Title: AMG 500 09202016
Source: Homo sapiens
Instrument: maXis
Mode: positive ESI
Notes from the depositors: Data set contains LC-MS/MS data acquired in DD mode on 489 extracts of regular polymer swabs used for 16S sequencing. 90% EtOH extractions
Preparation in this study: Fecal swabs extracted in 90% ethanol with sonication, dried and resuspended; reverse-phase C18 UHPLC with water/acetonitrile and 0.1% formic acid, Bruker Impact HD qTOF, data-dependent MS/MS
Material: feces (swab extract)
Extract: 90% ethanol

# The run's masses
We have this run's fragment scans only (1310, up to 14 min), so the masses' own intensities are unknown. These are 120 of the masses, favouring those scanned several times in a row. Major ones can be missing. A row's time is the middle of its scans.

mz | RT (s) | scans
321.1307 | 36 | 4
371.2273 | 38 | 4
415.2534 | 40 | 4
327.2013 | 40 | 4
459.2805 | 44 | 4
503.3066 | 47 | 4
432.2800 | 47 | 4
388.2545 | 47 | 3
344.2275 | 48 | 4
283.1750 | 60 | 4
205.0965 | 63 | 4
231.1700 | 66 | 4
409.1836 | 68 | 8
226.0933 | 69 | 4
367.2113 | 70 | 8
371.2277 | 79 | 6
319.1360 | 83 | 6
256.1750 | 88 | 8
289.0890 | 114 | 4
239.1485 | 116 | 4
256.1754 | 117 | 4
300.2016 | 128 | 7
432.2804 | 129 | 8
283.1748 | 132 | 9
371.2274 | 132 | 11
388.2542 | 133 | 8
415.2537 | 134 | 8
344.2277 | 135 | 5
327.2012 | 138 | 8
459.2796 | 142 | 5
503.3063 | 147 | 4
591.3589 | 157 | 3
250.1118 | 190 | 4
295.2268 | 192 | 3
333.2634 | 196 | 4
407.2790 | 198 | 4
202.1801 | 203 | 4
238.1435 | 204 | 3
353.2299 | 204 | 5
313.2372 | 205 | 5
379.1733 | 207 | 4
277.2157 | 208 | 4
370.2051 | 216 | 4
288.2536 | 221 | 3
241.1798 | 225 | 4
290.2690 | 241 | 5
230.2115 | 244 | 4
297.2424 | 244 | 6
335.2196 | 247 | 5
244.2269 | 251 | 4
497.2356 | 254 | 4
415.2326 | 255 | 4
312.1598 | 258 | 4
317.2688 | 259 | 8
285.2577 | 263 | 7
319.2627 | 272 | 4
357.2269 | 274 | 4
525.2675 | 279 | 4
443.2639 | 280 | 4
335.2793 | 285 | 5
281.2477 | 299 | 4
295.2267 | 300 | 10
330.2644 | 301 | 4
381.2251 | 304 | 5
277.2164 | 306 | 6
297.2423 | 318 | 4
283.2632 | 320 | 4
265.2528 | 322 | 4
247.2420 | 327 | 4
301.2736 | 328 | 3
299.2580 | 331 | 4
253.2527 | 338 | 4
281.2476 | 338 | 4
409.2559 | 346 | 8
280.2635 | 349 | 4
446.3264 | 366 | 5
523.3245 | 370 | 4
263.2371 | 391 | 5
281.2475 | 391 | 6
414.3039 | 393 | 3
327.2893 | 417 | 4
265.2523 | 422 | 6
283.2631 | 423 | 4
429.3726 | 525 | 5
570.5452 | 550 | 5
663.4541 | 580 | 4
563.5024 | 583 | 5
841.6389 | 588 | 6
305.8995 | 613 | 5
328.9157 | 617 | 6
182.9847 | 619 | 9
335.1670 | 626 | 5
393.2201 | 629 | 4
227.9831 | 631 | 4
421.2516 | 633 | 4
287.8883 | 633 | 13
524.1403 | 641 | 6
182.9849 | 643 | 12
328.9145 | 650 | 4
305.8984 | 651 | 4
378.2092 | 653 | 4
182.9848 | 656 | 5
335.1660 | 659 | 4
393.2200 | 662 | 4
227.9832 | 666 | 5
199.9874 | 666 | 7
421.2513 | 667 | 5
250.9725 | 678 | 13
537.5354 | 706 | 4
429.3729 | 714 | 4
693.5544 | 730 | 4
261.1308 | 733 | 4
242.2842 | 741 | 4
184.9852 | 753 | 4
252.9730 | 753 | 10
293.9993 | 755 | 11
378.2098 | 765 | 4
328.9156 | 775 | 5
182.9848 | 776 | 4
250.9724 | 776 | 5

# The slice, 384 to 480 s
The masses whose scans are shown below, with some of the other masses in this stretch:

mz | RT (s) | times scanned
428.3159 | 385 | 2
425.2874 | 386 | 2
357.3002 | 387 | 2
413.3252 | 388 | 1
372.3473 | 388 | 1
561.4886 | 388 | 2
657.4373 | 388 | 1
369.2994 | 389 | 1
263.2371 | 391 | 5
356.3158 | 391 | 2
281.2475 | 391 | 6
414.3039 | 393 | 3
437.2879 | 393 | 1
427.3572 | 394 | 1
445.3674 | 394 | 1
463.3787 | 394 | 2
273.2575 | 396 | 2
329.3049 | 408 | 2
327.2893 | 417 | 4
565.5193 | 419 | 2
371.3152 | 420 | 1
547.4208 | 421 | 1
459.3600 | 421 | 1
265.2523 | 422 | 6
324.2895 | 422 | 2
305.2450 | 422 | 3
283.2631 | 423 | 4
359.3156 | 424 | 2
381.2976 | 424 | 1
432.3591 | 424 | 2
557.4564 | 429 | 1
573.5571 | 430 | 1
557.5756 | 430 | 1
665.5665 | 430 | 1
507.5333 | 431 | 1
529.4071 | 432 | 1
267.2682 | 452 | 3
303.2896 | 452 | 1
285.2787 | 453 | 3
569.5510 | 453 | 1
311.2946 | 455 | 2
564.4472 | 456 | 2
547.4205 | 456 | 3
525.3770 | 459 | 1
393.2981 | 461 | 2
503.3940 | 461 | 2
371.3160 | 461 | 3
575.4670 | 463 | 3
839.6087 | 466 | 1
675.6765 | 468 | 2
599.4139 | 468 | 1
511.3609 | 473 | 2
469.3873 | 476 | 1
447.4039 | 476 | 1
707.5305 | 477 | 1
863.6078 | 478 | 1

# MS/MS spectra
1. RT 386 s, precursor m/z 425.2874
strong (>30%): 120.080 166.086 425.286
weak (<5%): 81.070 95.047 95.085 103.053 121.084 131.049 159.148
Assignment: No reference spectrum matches. No formula scored well. Fragments with one fitting formula: 166.086 C9H12NO2+, 120.080 C8H10N+, 81.070 C6H9+. Possible markers: 120.080 (phenylalanine immonium).

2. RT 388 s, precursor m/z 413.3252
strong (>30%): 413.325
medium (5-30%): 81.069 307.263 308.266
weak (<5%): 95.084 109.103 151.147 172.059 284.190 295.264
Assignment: Ion formula probably C24H45O5+.

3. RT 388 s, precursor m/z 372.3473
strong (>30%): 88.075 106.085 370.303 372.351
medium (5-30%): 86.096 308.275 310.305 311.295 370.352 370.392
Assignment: [M+H]+ of C22H45NO3; a weak lead is N,N-bis(2-hydroxyethyl)octadecanamide, CCCCCCCCCCCCCCCCCC(=O)N(CCO)CCO or something close to it. Estimated probability 0.68. Class: Fatty Acyls.
Assigned peaks: 86.096: C5H12N+; 88.075: C4H10NO+; 106.085: C4H12NO2+

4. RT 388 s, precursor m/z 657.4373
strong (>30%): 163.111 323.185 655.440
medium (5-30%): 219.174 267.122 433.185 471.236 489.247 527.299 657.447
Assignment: The ion is C39H61O8+. Estimated probability 0.96. Class: Benzene and substituted derivatives.
Assigned peaks: 163.111: C11H15O+; 219.174: C15H23O+; 267.122: C14H19O5+; 433.185: C23H29O8+; 471.236: C27H35O7+; 489.247: C27H37O8+; 527.299: C31H43O7+

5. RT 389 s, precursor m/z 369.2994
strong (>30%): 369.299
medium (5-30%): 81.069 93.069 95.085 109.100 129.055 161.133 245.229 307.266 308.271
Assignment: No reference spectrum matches. No formula scored well. Fragments with one fitting formula: 95.085 C7H11+, 81.069 C6H9+.

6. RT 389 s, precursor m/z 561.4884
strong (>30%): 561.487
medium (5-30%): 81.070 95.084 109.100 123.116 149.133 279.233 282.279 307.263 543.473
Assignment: The ion is C36H65O4+.

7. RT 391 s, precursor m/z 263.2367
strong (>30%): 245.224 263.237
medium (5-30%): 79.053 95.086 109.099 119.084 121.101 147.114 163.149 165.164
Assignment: The ion is C18H31O+. Possibly formed in the source.

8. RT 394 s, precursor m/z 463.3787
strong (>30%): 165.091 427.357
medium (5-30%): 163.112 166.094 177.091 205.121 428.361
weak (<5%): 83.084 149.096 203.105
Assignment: [M+H]+ of C29H50O4; a weak lead is Cc1c(C)c2c(c(C)c1O)CCC(C)(CCCC(C)CCCC(C)(O)CCCC(C)(C)O)O2 or something close to it. Estimated probability 0.51. Class: Prenol lipids.
Candidates for C29H50O4 [M+H]+, with the chance of each: Cc1c(C)c2c(c(C)c1O)CCC(C)(CCCC(C)CCCC(C)(O)CCCC(C)(C)O)O2 0.37; CC1=C(C)C(=O)C(CCC(C)(O)CCCC(C)CCCC(C)CCCC(C)(C)O)=C(C)C1=O 0.10; Cc1c(C)c2c(c(C)c1O)CCC(C)(CCCC(C)CC(O)CC(C)CCCC(C)(C)O)O2 0.09; Cc1c(C)c2c(c(C)c1O)CC(O)C(C)(CCCC(C)CCCC(C)CCCC(C)CO)O2 (in silico) 0.04; something else 0.40
Assigned peaks: 149.096: C10H13O+; 163.112: C11H15O+; 165.091: C10H13O2+; 177.091: C11H13O2+; 203.105: C13H15O2+; 205.121: C13H17O2+; 427.357: C29H47O2+ loss of 2 H2O

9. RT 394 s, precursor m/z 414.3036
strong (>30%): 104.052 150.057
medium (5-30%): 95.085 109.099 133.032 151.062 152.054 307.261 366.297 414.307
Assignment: Tentatively the lipid FA 18:1 amide of methionine (C23H43NO3S, [M+H]+). Estimated probability 0.56.
Assigned peaks: 95.085: C7H11+; 104.052: C4H10NS+; 133.032: C5H9O2S+; 150.057: C5H12NO2S+; 307.261: C20H35O2+; 366.297: C22H40NO3+ loss of CH4S

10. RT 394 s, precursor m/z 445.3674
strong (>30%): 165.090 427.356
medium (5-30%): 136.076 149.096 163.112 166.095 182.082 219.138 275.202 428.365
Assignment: Likely formula C29H48O3 ([M+H]+, ion C29H49O3+). Estimated probability 0.80. Class: Prenol lipids.
Candidates for C29H48O3 [M+H]+, with the chance of each: Cc1c(C)c2c(c(C)c1O)CC(=O)C(C)(CCCC(C)CCCC(C)CCCC(C)C)O2 0.04; Cc1c(C)c2c(c(C)c1O)CCC(C)(CCCC(C)CCCC(C)CCCC(C)C=O)O2 (in silico) 0.03; Cc1c(C)c2c(c(C)c1O)CCC(C)(CCCC(C)CCCC(C)CCCC1(C)CO1)O2 (in silico) 0.03; something else 0.90
Assigned peaks: 149.096: C10H13O+; 165.090: C10H13O2+; 219.138: C14H19O2+; 427.356: C29H47O2+ loss of H2O; 428.365: C29H48O2+•

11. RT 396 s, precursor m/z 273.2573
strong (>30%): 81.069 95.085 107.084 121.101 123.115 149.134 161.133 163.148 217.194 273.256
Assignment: The ion is C20H33+. Estimated probability 1.00.
Assigned peaks: 81.069: C6H9+; 95.085: C7H11+; 107.084: C8H11+; 121.101: C9H13+; 161.133: C12H17+; 163.148: C12H19+; 217.194: C16H25+ loss of C4H8; 273.256: C20H33+ (precursor)

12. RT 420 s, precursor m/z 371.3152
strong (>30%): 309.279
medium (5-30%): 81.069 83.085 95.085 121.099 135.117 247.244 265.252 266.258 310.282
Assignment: [M+H]+ of C22H42O4; a weak lead is 2-(2-hydroxyethoxy)ethyl (Z)-octadec-9-enoate, CCCCCCCCC=CCCCCCCCC(=O)OCCOCCO or something close to it. Estimated probability 0.55. Class: Fatty Acyls.
Assigned peaks: 81.069: C6H9+; 83.085: C6H11+; 95.085: C7H11+; 265.252: C18H33O+; 309.279: C20H37O2+ loss of C2H6O2

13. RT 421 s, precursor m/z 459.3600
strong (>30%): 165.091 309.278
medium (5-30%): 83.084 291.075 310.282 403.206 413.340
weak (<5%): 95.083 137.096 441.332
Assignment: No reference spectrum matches. Tentative formulas, best first: C26H52O4P+ 0.25. Fragments with one fitting formula: 165.091 C10H13O2+.

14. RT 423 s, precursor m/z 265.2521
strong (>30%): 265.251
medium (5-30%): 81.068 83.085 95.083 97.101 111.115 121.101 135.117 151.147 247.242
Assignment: The ion is C18H33O+. Estimated probability 1.00. Class: Fatty Acyls.
Assigned peaks: 83.085: C6H11+; 97.101: C7H13+; 121.101: C9H13+; 151.147: C11H19+; 247.242: C18H31+ loss of H2O; 265.251: C18H33O+ (precursor)

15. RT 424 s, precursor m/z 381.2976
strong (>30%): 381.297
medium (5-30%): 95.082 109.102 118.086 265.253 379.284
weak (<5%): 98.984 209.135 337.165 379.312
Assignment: The ion is C21H42NaO4+. Another ion of the same compound would help confirm this.

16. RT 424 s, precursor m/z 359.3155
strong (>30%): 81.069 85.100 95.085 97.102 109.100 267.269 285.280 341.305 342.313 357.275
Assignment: The ion is C21H43O4+.

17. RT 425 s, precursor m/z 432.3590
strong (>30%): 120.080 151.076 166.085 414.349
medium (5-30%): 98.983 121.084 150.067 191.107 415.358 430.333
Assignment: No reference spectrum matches. No formula scored well. Fragments with one fitting formula: 120.080 C8H10N+. Possible markers: 120.080 (phenylalanine immonium).

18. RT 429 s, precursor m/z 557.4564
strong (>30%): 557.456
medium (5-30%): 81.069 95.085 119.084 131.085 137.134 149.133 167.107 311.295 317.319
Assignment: The ion is C36H61O4+.

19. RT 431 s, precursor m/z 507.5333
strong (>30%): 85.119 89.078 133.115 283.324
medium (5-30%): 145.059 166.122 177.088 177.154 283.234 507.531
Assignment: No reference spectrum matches. No formula scored well. Fragments with one fitting formula: 166.122 C10H16NO+.

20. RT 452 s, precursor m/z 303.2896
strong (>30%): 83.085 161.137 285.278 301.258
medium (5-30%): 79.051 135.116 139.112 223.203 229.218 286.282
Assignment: The ion is C18H39O3+. Another ion of the same compound would help confirm this. Much of the strong signal is not assigned to this ion.

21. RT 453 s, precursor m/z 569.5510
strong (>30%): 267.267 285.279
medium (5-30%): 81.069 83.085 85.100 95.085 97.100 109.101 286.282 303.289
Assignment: The ion is C36H73O4+. Estimated probability 1.00.
Assigned peaks: 81.069: C6H9+; 83.085: C6H11+; 85.100: C6H13+; 95.085: C7H11+; 97.100: C7H13+; 109.101: C8H13+; 267.267: C18H35O+; 303.289: C18H39O3+

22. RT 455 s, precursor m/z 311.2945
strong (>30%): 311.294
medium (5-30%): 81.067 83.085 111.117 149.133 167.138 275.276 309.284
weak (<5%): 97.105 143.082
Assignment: The ion is C20H39O2+.

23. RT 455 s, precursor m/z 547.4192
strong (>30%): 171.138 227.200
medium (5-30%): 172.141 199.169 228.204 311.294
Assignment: [M+H]+ of C30H58O8; a weak lead is CCCCCCCCCCCC(=O)OCCOCCOCCOCCOCCOC(=O)CCCCCCC or something close to it. Estimated probability 0.70. Class: Glycerolipids.
Assigned peaks: 171.138: C10H19O2+; 199.169: C12H23O2+; 227.200: C14H27O2+; 311.294: C20H39O2+

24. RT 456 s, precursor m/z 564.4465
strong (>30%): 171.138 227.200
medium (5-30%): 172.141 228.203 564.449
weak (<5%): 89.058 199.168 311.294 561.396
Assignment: Comes out with scan 23, and together they fit one molecule, C30H58O8, as [M+H]+ there and [M+NH4]+ here. [M+NH4]+ of C30H58O8; a weak lead is CCCCCCCCCCCC(=O)OCCOCCOCCOCCOCCOC(=O)CCCCCCC or something close to it. Estimated probability 0.55. Class: Glycerolipids.
Assigned peaks: 171.138: C10H19O2+; 227.200: C14H27O2+; 564.449: C30H62NO8+ (precursor)

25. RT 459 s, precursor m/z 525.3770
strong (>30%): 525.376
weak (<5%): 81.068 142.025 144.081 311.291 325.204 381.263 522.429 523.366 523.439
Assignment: Ion formula probably C28H54NaO7+. This scan alone may not settle the call.

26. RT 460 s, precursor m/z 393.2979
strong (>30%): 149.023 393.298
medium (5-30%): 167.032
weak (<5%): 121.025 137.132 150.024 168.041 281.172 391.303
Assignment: Likely formula C22H42O4 ([M+Na]+, ion C22H42NaO4+).

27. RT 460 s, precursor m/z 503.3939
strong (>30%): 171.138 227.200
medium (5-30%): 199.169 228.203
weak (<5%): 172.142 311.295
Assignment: [M+H]+ of C28H54O7; a weak lead is CCCCCCCCCCCC(=O)OCCOCCOCCOCCOC(=O)CCCCCCC or something close to it. Estimated probability 0.67.
Assigned peaks: 171.138: C10H19O2+; 199.169: C12H23O2+; 227.200: C14H27O2+

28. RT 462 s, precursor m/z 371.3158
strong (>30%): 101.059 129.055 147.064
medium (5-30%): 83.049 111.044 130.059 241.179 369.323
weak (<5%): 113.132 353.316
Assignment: Elutes with scan 26, and together they fit one molecule, C22H42O4, as [M+Na]+ there and [M+H]+ here. Likely Di(2-ethylhexyl) adipate, CCCCC(CC)COC(=O)CCCCC(=O)OCC(CC)CCCC (C22H42O4, [M+H]+). Estimated probability 0.71. Class: Fatty Acyls.
Candidates for C22H42O4 [M+H]+, with the chance of each: Di(2-ethylhexyl) adipate, CCCCC(CC)COC(=O)CCCCC(=O)OCC(CC)CCCC 0.71; bis(2,2,4-trimethylpentyl) hexanedioate, CC(C)CC(C)(C)COC(=O)CCCCC(=O)OCC(C)(C)CC(C)C 0.05; Dioctyl adipate, CCCCCCCCOC(=O)CCCCC(=O)OCCCCCCCC 0.04; something else 0.20
Assigned peaks: 83.049: C5H7O+; 101.059: C5H9O2+; 111.044: C6H7O2+; 129.055: C6H9O3+; 147.064: C6H11O4+; 241.179: C14H25O3+

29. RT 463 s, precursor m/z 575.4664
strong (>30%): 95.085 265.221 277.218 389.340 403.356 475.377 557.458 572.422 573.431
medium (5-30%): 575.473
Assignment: Ion formula probably C36H63O5+.

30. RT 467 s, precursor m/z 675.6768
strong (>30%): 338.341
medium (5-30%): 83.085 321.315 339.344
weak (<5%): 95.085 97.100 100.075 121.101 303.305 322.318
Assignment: The ion is C44H87N2O2+. Estimated probability 0.99. Class: Fatty Acyls.
Assigned peaks: 83.085: C6H11+; 97.100: C7H13+; 338.341: C22H44NO+

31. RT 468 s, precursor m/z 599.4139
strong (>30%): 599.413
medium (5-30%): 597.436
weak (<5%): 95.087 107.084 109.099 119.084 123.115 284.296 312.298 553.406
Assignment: Ion formula probably C33H59O9+. This scan alone may not settle the call.

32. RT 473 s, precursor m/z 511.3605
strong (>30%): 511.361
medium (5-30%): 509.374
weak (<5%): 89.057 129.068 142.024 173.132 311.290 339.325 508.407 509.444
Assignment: Ion formula probably C29H51O7+. This scan alone may not settle the call.

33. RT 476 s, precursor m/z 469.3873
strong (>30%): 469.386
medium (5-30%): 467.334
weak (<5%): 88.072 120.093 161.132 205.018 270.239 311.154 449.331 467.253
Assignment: The ion is C26H54NaO5+. Another ion of the same compound would help confirm this.

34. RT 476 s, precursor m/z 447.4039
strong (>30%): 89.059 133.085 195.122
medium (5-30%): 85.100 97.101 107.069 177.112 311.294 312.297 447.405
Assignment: [M+H]+ of C26H54O5; a weak lead is 2-[2-[2-(2-octadecoxyethoxy)ethoxy]ethoxy]ethanol, CCCCCCCCCCCCCCCCCCOCCOCCOCCOCCO or something close to it. Estimated probability 0.66. Class: Organooxygen compounds.
Assigned peaks: 85.100: C6H13+; 97.101: C7H13+; 107.069: C4H11O3+; 195.122: C8H19O5+; 447.405: C26H55O5+ (precursor)

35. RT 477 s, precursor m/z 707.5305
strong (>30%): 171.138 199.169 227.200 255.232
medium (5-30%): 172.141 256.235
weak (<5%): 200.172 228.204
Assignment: Ion formula probably C38H75O11+. Estimated probability 0.54.
Candidates for C38H74O11 [M+H]+, with the chance of each: CCCCCCCCCCCCCC(=O)OCCOCCOCCOCCOCCOCCOCCOCCOC(=O)CCCCCCC (in silico) 0.14; something else 0.86
Assigned peaks: 171.138: C10H19O2+; 199.169: C12H23O2+; 227.200: C14H27O2+

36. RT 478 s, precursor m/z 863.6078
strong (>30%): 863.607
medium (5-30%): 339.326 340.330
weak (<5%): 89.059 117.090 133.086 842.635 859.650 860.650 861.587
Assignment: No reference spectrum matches. No formula scored well. Fragments with one fitting formula: 133.086 C6H13O3+, 89.059 C4H9O2+. Possible markers: 133.086 (polyethylene glycol unit), 89.059 (polyethylene glycol unit).

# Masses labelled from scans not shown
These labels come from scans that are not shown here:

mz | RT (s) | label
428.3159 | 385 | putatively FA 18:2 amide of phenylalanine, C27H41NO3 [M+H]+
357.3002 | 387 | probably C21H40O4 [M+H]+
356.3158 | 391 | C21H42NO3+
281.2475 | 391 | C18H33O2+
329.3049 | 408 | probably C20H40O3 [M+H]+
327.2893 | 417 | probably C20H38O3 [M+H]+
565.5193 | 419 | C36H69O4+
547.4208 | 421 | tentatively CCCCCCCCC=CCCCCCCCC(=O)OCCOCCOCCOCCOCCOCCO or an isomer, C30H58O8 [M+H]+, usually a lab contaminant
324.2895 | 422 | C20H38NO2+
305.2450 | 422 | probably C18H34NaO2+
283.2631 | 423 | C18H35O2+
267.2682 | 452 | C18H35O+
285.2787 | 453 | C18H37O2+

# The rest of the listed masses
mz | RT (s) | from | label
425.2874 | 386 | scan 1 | unlabelled
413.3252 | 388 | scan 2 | tentatively C24H45O5+
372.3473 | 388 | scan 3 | tentatively N,N-bis(2-hydroxyethyl)octadecanamide or an isomer, C22H45NO3 [M+H]+, usually a lab contaminant
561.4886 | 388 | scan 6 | probably C36H65O4+
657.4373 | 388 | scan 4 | C39H61O8+
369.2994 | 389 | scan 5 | unlabelled
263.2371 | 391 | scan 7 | probably C18H31O+
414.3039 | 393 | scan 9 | tentatively FA 18:1 amide of methionine, C23H43NO3S [M+H]+
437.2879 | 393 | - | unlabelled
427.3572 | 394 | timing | probably [M+H-2H2O]+ of the molecule that gives 463.3787 (C29H50O4)
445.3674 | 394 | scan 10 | probably C29H48O3 [M+H]+
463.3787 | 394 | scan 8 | tentatively Cc1c(C)c2c(c(C)c1O)CCC(C)(CCCC(C)CCCC(C)(O)CCCC(C)(C)O)O2 or an isomer, C29H50O4 [M+H]+
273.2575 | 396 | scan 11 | C20H33+
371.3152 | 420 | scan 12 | tentatively 2-(2-hydroxyethoxy)ethyl (Z)-octadec-9-enoate or an isomer, C22H42O4 [M+H]+, usually a lab contaminant
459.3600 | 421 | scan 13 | unlabelled
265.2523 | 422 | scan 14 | C18H33O+
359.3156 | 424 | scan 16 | probably C21H43O4+
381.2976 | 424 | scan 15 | probably C21H42NaO4+
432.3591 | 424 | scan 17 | unlabelled
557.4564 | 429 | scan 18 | probably C36H61O4+
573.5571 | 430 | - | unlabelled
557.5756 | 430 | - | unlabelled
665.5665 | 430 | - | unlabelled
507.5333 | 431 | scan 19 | unlabelled
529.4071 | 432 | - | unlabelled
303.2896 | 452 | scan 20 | probably C18H39O3+ (the spectrum may be mixed)
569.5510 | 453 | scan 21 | C36H73O4+
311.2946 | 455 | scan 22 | probably C20H39O2+
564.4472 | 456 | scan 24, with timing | probably [M+NH4]+ of the molecule that gives 547.4205 (tentatively CCCCCCCCCCCC(=O)OCCOCCOCCOCCOCCOC(=O)CCCCCCC or an isomer), usually a lab contaminant
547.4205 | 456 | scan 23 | tentatively CCCCCCCCCCCC(=O)OCCOCCOCCOCCOCCOC(=O)CCCCCCC or an isomer, C30H58O8 [M+H]+, usually a lab contaminant
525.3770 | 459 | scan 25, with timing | probably [M+Na]+ of the molecule that gives 503.3940 (tentatively CCCCCCCCCCCC(=O)OCCOCCOCCOCCOC(=O)CCCCCCC or an isomer), usually a lab contaminant
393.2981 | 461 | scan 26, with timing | probably [M+Na]+ of the molecule that gives 371.3160 (likely Di(2-ethylhexyl) adipate), usually a lab contaminant
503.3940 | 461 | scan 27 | tentatively CCCCCCCCCCCC(=O)OCCOCCOCCOCCOC(=O)CCCCCCC or an isomer, C28H54O7 [M+H]+, usually a lab contaminant
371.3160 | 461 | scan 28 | likely Di(2-ethylhexyl) adipate, C22H42O4 [M+H]+, usually a lab contaminant
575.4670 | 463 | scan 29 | tentatively C36H63O5+
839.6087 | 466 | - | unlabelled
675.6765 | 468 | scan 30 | C44H87N2O2+
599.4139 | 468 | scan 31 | tentatively C33H59O9+
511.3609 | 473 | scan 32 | tentatively C29H51O7+
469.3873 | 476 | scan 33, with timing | probably [M+Na]+ of the molecule that gives 447.4039 (C26H54O5), usually a lab contaminant
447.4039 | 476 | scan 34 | tentatively 2-[2-[2-(2-octadecoxyethoxy)ethoxy]ethoxy]ethanol or an isomer, C26H54O5 [M+H]+, usually a lab contaminant
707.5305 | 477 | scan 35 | tentatively C38H75O11+
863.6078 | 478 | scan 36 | unlabelled

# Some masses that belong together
- At 394 s, 2 masses probably come from one molecule, tentatively Cc1c(C)c2c(c(C)c1O)CCC(C)(CCCC(C)CCCC(C)(O)CCCC(C)(C)O)O2 or an isomer (C29H50O4): 463.3787 [M+H]+ and 427.3572 [M+H-2H2O]+.
- At 456 s, 2 masses probably come from one molecule, tentatively CCCCCCCCCCCC(=O)OCCOCCOCCOCCOCCOC(=O)CCCCCCC or an isomer (C30H58O8), usually a lab contaminant: 547.4205 [M+H]+ and 564.4472 [M+NH4]+.
- At 461 s, 2 masses probably come from one molecule, tentatively CCCCCCCCCCCC(=O)OCCOCCOCCOCCOC(=O)CCCCCCC or an isomer (C28H54O7), usually a lab contaminant: 503.3940 [M+H]+ and 525.3770 [M+Na]+.
- At 461 s, 2 masses probably come from one molecule, likely Di(2-ethylhexyl) adipate (C22H42O4), usually a lab contaminant: 371.3160 [M+H]+ and 393.2981 [M+Na]+.
- At 476 s, 2 masses probably come from one molecule, tentatively 2-[2-[2-(2-octadecoxyethoxy)ethoxy]ethoxy]ethanol or an isomer (C26H54O5), usually a lab contaminant: 447.4039 [M+H]+ and 469.3873 [M+Na]+.